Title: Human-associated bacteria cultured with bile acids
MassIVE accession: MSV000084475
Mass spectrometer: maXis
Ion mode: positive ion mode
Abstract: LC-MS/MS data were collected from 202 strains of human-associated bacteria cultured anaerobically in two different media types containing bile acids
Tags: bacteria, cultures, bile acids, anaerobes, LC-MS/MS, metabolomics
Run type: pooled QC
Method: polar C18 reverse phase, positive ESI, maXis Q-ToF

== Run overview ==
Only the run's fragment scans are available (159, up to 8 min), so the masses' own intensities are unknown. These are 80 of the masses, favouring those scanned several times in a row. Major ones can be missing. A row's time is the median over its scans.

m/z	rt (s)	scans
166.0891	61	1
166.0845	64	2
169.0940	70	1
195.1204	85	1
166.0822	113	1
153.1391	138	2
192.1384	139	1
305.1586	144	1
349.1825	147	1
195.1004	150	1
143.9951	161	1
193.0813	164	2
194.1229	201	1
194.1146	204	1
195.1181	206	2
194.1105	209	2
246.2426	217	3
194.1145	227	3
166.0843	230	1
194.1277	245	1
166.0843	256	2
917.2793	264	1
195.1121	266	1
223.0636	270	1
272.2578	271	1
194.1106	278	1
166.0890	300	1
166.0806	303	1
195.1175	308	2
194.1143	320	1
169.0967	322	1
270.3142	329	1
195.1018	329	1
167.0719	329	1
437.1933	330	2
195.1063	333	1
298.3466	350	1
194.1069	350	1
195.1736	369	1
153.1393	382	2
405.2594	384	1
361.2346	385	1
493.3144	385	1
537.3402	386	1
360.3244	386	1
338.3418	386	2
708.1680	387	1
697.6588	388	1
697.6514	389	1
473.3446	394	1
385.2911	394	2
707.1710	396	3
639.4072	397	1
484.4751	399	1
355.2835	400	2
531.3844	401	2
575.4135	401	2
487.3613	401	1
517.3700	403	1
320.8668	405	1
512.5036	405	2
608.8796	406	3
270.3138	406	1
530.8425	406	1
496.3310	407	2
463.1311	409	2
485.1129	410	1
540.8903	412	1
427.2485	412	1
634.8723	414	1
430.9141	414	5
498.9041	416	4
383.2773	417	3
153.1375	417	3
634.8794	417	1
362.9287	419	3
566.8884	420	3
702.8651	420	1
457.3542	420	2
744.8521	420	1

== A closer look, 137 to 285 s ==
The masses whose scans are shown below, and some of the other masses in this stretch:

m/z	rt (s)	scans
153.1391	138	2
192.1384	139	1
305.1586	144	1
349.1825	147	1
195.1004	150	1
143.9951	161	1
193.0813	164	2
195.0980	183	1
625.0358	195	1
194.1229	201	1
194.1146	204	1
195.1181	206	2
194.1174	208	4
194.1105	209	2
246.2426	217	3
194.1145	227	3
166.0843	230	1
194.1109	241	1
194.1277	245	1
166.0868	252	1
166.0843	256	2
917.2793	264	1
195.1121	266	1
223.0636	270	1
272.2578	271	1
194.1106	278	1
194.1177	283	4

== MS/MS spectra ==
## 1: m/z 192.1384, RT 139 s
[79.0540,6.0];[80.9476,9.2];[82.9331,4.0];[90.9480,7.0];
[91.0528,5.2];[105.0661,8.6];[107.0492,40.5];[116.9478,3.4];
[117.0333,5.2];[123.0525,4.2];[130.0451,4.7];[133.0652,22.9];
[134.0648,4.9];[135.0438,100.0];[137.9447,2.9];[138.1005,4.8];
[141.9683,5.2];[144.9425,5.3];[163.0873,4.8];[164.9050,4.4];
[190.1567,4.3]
Composition C12H18NO+; not identified further. A better scan would help confirm this. Much of the strong signal is not assigned to this ion.

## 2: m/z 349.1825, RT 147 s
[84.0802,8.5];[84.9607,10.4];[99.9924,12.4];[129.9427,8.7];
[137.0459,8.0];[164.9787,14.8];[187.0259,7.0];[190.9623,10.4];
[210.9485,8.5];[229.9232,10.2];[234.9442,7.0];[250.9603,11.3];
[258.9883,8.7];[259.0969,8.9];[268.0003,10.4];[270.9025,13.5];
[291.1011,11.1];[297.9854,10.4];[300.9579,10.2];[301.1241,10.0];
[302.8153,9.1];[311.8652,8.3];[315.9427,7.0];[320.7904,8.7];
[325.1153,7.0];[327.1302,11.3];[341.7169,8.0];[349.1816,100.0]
Ion formula probably C18H23F2N4O+. A better scan would help confirm this. Much of the strong signal is not assigned to this ion.

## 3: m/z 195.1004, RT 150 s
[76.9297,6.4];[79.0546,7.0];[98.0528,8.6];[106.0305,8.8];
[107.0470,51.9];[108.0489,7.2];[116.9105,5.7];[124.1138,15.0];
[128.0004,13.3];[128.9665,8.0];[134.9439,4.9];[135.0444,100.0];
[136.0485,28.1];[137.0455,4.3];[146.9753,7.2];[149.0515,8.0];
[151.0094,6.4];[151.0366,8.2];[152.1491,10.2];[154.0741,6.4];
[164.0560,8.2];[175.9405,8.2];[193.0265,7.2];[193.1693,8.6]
Composition C11H15O3+; not identified further. A better scan would help confirm this.

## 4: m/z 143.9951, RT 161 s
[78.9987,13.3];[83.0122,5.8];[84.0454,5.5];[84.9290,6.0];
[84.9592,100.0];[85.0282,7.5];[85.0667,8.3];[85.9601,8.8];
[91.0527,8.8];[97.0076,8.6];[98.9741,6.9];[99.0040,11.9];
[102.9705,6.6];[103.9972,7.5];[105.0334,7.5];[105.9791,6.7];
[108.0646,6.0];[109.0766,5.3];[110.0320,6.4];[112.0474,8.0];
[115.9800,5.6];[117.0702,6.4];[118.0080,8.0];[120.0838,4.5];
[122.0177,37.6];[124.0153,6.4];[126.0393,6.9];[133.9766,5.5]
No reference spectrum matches. No formula scored well. Low-mass fragments fit 83.0122 C4H3O2+.

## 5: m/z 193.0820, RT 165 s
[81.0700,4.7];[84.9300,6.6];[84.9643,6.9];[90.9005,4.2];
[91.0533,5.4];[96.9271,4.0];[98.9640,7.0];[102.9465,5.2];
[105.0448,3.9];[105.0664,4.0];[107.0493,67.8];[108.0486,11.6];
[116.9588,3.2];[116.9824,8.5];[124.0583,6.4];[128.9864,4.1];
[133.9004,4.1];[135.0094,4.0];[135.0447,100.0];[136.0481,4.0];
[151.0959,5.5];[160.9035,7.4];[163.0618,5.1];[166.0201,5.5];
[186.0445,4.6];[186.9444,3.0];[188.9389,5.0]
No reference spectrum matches. No formula scored well.

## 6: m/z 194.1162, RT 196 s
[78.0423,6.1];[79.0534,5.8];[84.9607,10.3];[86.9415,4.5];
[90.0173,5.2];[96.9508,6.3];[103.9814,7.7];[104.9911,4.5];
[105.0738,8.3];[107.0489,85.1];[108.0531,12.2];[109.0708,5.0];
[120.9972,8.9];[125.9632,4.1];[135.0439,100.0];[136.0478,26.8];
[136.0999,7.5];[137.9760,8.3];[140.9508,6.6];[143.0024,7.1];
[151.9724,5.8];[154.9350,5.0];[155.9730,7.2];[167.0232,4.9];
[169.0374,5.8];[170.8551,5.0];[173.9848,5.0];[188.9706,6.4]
Ion formula probably C11H16NO2+. A better scan would help confirm this.
Fragment ions:
79.0534: C6H7+
107.0489: C7H7O+
135.0439: C8H7O2+

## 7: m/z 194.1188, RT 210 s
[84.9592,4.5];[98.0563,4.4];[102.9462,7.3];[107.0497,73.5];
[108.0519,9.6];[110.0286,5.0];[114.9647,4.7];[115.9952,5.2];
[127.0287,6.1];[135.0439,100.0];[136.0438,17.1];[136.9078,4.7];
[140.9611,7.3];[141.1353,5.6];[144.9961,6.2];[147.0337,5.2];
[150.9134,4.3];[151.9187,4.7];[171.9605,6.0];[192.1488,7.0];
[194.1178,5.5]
Ion formula probably C11H16NO2+. A better scan would help confirm this.
Possible structures for C11H16NO2 [M]+ (probability):
(4-carboxyphenyl)methyl-trimethylazanium, C[N+](C)(C)Cc1ccc(C(=O)O)cc1 (0.10)
none of these (0.90)
Fragment ions:
107.0497: C7H7O+
135.0439: C8H7O2+
194.1178: C11H16NO2+ (precursor)

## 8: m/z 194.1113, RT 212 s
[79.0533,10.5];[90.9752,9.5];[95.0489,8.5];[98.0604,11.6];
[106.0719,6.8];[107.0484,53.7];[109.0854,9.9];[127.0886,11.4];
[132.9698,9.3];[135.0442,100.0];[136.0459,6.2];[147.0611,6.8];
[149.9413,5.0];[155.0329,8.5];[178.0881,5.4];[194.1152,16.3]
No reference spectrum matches. No formula scored well.

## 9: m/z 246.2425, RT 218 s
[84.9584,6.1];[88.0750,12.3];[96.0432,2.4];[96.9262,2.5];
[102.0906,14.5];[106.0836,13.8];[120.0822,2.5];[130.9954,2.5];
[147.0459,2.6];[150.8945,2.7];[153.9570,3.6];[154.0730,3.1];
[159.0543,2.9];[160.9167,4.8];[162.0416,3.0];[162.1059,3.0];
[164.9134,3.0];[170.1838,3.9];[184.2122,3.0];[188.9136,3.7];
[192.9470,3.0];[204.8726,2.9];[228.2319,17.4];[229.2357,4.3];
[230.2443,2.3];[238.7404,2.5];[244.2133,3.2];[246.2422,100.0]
Composition C14H32NO2+; not identified further.

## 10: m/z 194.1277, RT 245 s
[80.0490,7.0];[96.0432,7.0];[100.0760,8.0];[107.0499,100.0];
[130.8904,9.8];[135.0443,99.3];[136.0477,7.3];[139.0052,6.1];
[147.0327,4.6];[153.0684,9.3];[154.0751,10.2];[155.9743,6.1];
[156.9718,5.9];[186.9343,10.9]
Ion formula probably C10H16N3O+. The call may need more than this one scan. Much of the strong signal is not assigned to this ion.

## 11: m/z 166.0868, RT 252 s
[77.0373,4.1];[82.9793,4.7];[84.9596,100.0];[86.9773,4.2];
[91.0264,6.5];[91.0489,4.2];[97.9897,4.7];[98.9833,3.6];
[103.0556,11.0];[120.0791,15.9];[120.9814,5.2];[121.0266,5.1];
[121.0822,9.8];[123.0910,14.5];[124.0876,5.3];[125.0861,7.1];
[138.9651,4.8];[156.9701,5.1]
Composition C9H12NO2+; not identified further. A better scan would help confirm this. Much of the strong signal is not assigned to this ion.

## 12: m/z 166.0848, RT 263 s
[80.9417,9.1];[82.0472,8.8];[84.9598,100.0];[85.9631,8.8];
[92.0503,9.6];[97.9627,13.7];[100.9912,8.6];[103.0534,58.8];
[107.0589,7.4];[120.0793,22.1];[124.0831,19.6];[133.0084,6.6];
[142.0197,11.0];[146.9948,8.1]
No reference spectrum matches. No formula scored well. Mass differences fit CH2O2 to 120.0793. Low-mass fragments fit 103.0534 C8H7+, 92.0503 C6H6N+.

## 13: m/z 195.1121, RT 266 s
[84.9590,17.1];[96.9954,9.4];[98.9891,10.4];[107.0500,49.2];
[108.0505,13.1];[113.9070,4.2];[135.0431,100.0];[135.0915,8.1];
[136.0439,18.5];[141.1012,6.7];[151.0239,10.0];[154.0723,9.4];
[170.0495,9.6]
Composition C10H15N2O2+; not identified further. A better scan would help confirm this.
Possible structures for C10H14N2O2 [M+H]+ (probability):
2-aminoethyl 4-(aminomethyl)benzoate, NCCOC(=O)c1ccc(CN)cc1 (0.05)
N-(2-aminoethyl)-2-(4-hydroxyphenyl)acetamide, NCCNC(=O)Cc1ccc(O)cc1 (0.03)
4-[(2-aminoethylamino)methyl]benzoic acid, NCCNCc1ccc(C(=O)O)cc1 (0.03)
none of these (0.89)
Fragment ions:
107.0500: C7H7O+
135.0431: C8H7O2+
135.0915: C8H11N2+

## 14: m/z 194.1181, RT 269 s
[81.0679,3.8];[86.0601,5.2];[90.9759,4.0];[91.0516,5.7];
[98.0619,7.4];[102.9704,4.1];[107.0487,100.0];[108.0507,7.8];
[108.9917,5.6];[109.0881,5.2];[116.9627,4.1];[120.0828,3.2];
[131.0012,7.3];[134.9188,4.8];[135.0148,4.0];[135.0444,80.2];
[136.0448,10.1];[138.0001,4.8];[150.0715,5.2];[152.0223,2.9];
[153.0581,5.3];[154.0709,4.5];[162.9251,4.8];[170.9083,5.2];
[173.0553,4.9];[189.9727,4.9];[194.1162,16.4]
Composition C11H16NO2+; not identified further. A better scan would help confirm this.
Possible structures (probability):
(4-carboxyphenyl)methyl-trimethylazanium, C[N+](C)(C)Cc1ccc(C(=O)O)cc1 as [M]+ (0.13)
2-phenyl-2-(trimethylazaniumyl)acetate, C[N+](C)(C)C(C(=O)[O-])c1ccccc1 as [M+H]+ (0.03)
C[N+](C)(C)CC(=O)c1ccc(O)cc1 as [M]+ (in silico) (0.03)
none of these (0.81)
Fragment ions:
86.0601: C4H8NO+
107.0487: C7H7O+
135.0444: C8H7O2+
194.1162: C11H16NO2+ (precursor)

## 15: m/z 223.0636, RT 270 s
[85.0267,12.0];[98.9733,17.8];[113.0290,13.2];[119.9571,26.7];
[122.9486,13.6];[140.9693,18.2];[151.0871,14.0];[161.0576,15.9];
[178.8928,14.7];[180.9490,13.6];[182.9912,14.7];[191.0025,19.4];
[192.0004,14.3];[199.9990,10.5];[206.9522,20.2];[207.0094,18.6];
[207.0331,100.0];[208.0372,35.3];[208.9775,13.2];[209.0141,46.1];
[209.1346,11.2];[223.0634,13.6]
Ion formula probably C9H19S3+. A better scan would help confirm this. Much of the strong signal is not assigned to this ion.

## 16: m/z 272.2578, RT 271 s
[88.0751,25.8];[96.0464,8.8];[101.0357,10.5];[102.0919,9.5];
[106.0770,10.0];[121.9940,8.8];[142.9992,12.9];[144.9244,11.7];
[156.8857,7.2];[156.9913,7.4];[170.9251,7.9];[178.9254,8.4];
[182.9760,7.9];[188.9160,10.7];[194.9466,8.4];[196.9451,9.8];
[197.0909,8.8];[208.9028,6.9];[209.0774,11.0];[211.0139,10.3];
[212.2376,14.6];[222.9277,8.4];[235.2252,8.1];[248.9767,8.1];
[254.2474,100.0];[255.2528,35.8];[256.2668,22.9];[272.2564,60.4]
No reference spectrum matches. No formula scored well. Mass differences fit H2O to 254.2474, C2H4O2 to 212.2376. Low-mass fragments fit 102.0919 C5H12NO+, 88.0751 C4H10NO+.

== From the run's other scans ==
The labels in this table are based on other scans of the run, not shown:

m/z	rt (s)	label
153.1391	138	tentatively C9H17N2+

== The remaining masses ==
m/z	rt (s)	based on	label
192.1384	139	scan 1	probably C12H18NO+ (the spectrum may be mixed)
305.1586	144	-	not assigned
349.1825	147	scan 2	tentatively C18H23F2N4O+ (the spectrum may be mixed)
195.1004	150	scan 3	probably C11H15O3+
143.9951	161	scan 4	not assigned
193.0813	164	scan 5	not assigned
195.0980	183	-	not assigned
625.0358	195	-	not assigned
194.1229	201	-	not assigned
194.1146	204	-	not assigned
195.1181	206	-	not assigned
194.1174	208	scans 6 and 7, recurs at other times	tentatively C11H16NO2+ (perhaps background, or a peak's tail)
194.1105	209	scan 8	not assigned
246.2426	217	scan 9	probably C14H32NO2+
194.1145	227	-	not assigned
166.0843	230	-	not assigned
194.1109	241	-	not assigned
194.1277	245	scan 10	tentatively C10H16N3O+ (the spectrum may be mixed)
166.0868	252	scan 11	probably C9H12NO2+ (the spectrum may be mixed)
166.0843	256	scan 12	not assigned
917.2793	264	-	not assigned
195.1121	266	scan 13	probably C10H15N2O2+
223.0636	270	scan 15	tentatively C9H19S3+ (the spectrum may be mixed)
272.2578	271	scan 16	not assigned
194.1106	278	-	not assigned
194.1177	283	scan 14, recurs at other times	probably C11H16NO2+ (perhaps background, or a peak's tail)